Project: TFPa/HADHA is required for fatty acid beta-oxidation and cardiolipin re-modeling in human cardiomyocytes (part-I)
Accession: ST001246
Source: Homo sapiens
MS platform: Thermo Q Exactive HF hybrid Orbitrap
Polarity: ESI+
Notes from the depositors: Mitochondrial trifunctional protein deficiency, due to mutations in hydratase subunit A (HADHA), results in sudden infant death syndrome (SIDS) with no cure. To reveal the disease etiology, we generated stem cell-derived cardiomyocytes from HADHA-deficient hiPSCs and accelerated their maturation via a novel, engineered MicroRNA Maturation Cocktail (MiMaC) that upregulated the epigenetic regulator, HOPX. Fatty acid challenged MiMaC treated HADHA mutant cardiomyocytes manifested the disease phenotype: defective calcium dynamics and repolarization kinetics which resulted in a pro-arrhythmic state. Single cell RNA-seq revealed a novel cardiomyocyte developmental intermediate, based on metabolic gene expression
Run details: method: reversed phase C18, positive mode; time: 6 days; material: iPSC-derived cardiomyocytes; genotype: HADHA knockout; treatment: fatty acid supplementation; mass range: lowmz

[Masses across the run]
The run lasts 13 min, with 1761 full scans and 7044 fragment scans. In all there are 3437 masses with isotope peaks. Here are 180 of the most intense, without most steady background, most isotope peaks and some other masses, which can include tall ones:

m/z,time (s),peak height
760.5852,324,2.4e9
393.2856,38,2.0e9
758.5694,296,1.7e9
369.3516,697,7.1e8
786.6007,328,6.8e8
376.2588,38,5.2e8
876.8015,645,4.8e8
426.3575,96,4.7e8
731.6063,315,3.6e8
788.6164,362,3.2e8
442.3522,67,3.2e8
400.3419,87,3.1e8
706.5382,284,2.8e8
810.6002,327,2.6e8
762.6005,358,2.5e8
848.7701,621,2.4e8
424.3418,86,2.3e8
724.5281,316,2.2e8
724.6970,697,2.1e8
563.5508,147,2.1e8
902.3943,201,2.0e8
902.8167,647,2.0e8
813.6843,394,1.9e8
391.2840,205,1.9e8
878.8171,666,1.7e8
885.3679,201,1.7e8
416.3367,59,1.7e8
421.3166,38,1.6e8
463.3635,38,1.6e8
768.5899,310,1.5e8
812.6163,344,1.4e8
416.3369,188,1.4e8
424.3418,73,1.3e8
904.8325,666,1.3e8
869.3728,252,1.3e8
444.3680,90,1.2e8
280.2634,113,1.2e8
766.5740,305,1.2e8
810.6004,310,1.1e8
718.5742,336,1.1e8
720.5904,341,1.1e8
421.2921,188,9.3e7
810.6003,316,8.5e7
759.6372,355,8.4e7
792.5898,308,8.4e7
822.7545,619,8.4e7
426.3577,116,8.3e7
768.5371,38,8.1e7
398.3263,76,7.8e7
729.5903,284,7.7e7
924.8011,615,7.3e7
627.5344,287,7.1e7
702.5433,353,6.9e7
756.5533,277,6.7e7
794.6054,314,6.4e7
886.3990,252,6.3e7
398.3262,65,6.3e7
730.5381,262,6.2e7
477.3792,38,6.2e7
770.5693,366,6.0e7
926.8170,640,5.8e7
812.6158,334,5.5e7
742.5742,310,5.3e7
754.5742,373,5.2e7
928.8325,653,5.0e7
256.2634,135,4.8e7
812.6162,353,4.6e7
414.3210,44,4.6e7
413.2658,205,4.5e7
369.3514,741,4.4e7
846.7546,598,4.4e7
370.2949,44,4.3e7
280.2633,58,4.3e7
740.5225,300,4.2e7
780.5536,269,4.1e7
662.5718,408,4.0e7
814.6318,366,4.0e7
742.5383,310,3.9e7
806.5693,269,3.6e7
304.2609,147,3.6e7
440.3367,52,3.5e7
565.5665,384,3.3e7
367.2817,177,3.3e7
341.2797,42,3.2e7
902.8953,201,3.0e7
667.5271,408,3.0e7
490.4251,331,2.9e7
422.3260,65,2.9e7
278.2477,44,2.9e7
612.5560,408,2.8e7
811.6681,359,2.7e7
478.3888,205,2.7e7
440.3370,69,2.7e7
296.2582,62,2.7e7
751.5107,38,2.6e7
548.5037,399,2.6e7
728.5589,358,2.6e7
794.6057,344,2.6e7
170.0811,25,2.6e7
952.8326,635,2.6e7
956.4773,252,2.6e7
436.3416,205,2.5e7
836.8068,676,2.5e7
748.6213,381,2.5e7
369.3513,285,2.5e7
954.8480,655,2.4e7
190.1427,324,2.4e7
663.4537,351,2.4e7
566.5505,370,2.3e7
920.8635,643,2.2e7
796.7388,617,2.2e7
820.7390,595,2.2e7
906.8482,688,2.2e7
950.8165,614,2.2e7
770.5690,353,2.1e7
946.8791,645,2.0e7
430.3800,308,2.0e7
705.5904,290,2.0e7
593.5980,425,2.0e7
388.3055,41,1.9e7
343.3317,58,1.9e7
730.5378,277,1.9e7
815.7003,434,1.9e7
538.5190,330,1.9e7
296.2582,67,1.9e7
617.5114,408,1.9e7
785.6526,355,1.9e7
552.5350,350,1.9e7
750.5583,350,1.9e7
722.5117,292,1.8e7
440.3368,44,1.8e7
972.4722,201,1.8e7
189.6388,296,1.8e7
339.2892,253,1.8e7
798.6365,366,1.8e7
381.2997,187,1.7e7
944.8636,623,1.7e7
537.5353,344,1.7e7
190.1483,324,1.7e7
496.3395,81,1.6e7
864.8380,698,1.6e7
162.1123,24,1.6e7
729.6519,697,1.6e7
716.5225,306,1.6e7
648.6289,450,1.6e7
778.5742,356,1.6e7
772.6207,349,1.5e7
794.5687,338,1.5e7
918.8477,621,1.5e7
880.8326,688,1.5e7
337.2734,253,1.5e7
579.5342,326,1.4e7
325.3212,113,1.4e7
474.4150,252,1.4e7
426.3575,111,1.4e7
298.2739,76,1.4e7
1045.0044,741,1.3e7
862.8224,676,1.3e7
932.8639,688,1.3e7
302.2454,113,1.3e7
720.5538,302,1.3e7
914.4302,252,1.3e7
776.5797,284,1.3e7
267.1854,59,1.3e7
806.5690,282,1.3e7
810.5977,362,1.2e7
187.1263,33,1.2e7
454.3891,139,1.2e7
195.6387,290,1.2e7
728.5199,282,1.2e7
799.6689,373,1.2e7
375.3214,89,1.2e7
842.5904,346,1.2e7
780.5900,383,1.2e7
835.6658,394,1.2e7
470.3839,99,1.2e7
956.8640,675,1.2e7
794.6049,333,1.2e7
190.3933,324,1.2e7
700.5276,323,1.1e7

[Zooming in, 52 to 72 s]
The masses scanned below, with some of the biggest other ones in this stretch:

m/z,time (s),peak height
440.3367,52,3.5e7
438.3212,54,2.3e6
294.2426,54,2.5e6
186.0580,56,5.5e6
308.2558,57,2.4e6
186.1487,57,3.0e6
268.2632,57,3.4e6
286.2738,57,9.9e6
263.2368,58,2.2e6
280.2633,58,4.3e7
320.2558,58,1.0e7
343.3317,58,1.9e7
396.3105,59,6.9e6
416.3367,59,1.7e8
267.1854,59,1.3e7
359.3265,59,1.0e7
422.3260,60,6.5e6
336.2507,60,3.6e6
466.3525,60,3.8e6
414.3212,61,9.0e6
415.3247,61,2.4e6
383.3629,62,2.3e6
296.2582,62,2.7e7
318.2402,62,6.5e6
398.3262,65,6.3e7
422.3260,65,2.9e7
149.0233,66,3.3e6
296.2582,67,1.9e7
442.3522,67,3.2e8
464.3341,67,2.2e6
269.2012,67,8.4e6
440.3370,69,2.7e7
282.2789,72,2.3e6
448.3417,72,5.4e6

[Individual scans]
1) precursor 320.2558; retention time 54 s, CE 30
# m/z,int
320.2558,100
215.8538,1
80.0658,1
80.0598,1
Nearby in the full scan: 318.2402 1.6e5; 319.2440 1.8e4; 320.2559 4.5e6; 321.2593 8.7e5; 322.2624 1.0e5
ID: Composition C18H35NNaO2+; not identified further. This ion alone may not settle the call.

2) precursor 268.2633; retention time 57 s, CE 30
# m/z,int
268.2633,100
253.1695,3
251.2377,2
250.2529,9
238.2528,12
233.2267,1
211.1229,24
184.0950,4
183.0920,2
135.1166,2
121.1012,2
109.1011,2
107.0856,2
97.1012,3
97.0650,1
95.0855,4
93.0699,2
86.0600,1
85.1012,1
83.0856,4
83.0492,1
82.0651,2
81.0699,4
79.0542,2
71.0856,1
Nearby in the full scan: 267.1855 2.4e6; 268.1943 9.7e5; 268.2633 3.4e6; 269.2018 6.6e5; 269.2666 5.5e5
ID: Composition C17H34NO+; not identified further. (p = 0.99).
Assigned peaks: 71.0856: C5H11+ | 79.0542: C6H7+ | 81.0699: C6H9+ | 82.0651: C5H8N+ | 83.0492: C5H7O+ | 83.0856: C6H11+ | 85.1012: C6H13+ | 86.0600: C4H8NO+ | 93.0699: C7H9+ | 95.0855: C7H11+ | 97.0650: C6H9O+ | 97.1012: C7H13+ | 107.0856: C8H11+ | 109.1011: C8H13+ | 121.1012: C9H13+ | 135.1166: C10H15+ | 233.2267: C17H29+ (loss of H2O + NH3) | 238.2528: C16H32N+ (loss of CH2O) | 250.2529: C17H32N+ (loss of H2O) | 251.2377: C17H31O+ (loss of NH3) | 268.2633: precursor

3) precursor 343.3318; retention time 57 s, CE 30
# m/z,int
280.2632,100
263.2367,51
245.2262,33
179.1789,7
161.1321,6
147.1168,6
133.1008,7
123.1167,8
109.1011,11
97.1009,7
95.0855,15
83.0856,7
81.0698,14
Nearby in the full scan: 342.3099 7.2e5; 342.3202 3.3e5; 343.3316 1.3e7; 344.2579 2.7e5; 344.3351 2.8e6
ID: Best ion formula, uncertain: C20H43N2O2+. A better scan would help confirm this. (p = 0.72).
Assigned peaks: 81.0698: C6H9+ | 83.0856: C6H11+ | 95.0855: C7H11+ | 97.1009: C7H13+ | 109.1011: C8H13+ | 123.1167: C9H15+ | 133.1008: C10H13+ | 147.1168: C11H15+ | 161.1321: C12H17+ | 179.1789: C13H23+ | 280.2632: C18H34NO+

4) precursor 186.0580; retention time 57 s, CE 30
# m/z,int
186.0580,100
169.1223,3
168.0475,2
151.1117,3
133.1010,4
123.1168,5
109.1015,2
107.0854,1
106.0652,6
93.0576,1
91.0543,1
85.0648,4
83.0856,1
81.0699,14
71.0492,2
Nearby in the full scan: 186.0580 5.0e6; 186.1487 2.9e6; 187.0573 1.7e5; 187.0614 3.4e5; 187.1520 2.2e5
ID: Neutral losses: H2O to 168.0475. Fragments with one fitting formula: 107.0854 C8H11+, 106.0652 C7H8N+, 91.0543 C7H7+, 85.0648 C5H9O+, 83.0856 C6H11+, 81.0699 C6H9+, 71.0492 C4H7O+.

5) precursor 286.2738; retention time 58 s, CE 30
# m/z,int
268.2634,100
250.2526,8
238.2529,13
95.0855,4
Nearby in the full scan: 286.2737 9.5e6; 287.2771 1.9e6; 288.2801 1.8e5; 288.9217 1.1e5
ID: C17H36NO2+; most likely C17H35NO2 as [M+H]+. No structure assigned. (p = 1.00).
Assigned peaks: 95.0855: C7H11+ | 238.2529: C16H32N+ (loss of CH4O2) | 250.2526: C17H32N+ (loss of 2 H2O) | 268.2634: C17H34NO+ (loss of H2O)

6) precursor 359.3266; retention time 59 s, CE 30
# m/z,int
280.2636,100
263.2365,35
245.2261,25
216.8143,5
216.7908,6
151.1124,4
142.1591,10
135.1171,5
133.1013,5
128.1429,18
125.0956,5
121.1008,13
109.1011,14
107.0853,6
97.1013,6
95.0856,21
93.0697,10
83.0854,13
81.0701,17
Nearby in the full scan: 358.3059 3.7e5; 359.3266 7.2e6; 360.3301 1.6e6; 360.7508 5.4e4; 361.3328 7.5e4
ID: Best ion formula, uncertain: C20H43N2O3+. The call may need more than this one scan. (p = 0.68).
Assigned peaks: 81.0701: C6H9+ | 83.0854: C6H11+ | 93.0697: C7H9+ | 95.0856: C7H11+ | 97.1013: C7H13+ | 107.0853: C8H11+ | 109.1011: C8H13+ | 121.1008: C9H13+ | 125.0956: C8H13O+ | 128.1429: C8H18N+ | 133.1013: C10H13+ | 135.1171: C10H15+ | 142.1591: C9H20N+ | 151.1124: C10H15O+ | 245.2261: C18H29+ | 263.2365: C18H31O+ | 280.2636: C18H34NO+

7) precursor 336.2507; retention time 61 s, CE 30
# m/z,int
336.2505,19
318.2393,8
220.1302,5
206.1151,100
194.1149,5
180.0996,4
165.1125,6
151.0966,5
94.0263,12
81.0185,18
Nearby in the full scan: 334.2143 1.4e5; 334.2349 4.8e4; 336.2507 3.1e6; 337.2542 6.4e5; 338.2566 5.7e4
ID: C18H35NNaO3+; most likely C18H35NO3 as [M+Na]+. No structure assigned. A better scan would help confirm this. (p = 0.77).
Assigned peaks: 94.0263: C3H5NNaO+ | 180.0996: C8H15NNaO2+ | 194.1149: C9H17NNaO2+ | 206.1151: C10H17NNaO2+ | 220.1302: C11H19NNaO2+ | 318.2393: C18H33NNaO2+ (loss of H2O) | 336.2505: precursor

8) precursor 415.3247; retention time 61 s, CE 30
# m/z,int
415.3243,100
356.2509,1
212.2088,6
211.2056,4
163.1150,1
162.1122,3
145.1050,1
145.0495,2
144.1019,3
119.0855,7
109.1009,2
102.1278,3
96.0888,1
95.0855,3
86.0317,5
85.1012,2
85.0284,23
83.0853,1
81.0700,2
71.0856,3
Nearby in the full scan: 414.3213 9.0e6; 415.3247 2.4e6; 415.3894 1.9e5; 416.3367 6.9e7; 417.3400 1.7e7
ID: A weak lead: CAR 16:1;O, C23H43NO5, [M+H]+. What was isolated is the M+1 isotope of that ion. (p = 0.72)

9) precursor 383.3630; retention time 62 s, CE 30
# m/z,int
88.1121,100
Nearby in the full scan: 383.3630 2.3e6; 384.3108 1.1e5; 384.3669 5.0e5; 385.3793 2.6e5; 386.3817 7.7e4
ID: Best ion formula, uncertain: C23H47N2O2+. A better scan would help confirm this. (p = 0.69).
Assigned peaks: 88.1121: C5H14N+

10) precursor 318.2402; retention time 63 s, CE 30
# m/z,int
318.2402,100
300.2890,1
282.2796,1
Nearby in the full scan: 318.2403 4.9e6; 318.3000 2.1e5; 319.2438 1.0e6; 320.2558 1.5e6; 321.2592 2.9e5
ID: Composition C18H33NNaO2+; not identified further. This ion alone may not settle the call.

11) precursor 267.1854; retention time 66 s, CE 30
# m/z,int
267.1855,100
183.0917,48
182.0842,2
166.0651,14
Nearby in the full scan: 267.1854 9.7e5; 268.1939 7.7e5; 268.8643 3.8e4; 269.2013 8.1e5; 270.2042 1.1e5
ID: Composition C18H23N2+; not identified further. (p = 1.00).
Assigned peaks: 166.0651: C12H8N+ | 183.0917: C12H11N2+ (loss of C6H12) | 267.1855: precursor
Possible structures for C18H22N2 [M+H]+ (probability): CC(C)CC(C)N=C1C=CC(=Nc2ccccc2)C=C1: 30% | CCC(C)C(C)N=C1C=CC(=Nc2ccccc2)C=C1: 4% | none of these: 66%

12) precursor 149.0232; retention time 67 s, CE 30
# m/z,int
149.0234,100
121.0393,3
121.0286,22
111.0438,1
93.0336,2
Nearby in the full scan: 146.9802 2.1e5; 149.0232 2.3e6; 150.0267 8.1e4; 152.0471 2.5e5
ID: Composition C8H5O3+; not identified further. (p = 1.00).
Assigned peaks: 93.0336: C6H5O+ (loss of C2O2) | 121.0286: C7H5O2+ (loss of CO) | 149.0234: precursor

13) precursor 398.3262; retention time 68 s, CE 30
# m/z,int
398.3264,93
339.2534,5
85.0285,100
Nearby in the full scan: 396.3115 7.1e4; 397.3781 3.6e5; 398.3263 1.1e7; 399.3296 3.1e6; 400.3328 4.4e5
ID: Level 3: CAR 16:1 | C23H43NO4 | [M+H]+. The chain is known only by its carbons and double bonds.
Assigned peaks: 85.0285: C4H5O2+ | 339.2534: C20H35O4+ (loss of C3H9N) | 398.3264: precursor

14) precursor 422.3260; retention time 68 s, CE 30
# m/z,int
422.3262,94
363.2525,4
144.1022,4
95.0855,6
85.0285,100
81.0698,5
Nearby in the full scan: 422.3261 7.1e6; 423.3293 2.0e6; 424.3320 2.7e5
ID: Composition C25H44NO4+; not identified further. (p = 1.00).
Assigned peaks: 81.0698: C6H9+ | 85.0285: C4H5O2+ | 95.0855: C7H11+ | 144.1022: C7H14NO2+ | 363.2525: C22H35O4+ (loss of C3H9N) | 422.3262: precursor

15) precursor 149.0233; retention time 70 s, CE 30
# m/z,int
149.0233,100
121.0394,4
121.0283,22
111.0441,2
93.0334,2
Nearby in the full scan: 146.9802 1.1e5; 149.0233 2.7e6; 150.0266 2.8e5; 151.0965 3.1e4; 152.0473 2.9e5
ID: Composition C8H5O3+; not identified further. (p = 1.00).
Assigned peaks: 93.0334: C6H5O+ (loss of C2O2) | 121.0283: C7H5O2+ (loss of CO) | 149.0233: precursor

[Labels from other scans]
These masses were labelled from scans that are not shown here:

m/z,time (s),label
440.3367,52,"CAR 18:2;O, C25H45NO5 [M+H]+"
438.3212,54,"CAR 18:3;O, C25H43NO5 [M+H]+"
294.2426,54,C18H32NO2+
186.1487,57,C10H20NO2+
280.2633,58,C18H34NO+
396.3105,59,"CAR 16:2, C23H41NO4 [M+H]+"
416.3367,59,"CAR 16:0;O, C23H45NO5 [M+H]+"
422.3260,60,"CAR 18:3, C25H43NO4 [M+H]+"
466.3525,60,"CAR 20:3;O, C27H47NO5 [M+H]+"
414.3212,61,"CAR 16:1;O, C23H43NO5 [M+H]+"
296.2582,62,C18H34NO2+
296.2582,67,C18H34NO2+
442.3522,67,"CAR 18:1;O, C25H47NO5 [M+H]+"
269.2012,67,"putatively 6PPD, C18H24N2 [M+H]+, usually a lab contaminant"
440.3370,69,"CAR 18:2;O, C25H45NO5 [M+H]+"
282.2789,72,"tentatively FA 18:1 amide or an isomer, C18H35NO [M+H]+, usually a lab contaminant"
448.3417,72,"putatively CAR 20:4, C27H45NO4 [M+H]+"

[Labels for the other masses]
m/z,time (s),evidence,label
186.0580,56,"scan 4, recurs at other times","unlabelled (perhaps background, or a peak's tail)"
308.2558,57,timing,probably [M+Na]+ of the molecule that gives 286.2738 (C17H35NO2)
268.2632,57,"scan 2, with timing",probably [M+H-H2O]+ of the molecule that gives 286.2738 (C17H35NO2)
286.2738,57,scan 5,probably C17H35NO2 [M+H]+
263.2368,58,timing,probably an in-source fragment of the molecule that gives 359.3265 (tentatively C20H43N2O3+)
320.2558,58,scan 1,probably C18H35NNaO2+
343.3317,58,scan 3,tentatively C20H43N2O2+
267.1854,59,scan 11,C18H23N2+
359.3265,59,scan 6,tentatively C20H43N2O3+
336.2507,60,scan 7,probably C18H35NO3 [M+Na]+
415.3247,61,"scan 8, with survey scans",probably an isotope peak of 414.3212
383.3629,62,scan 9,tentatively C23H47N2O2+
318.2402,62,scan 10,probably C18H33NNaO2+
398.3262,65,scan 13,"CAR 16:1, C23H43NO4 [M+H]+"
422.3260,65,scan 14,C25H44NO4+
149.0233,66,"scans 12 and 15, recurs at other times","C8H5O3+ (perhaps background, or a peak's tail)"
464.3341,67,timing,probably [M+Na]+ of the molecule that gives 442.3522 (CAR 18:1;O)

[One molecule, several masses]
- At 57 s, 3 masses probably come from one molecule, C17H35NO2: 286.2738 [M+H]+, 308.2558 [M+Na]+ and 268.2632 [M+H-H2O]+.
- At 67 s, 2 masses probably come from one molecule, CAR 18:1;O (C25H47NO5): 442.3522 [M+H]+ and 464.3341 [M+Na]+.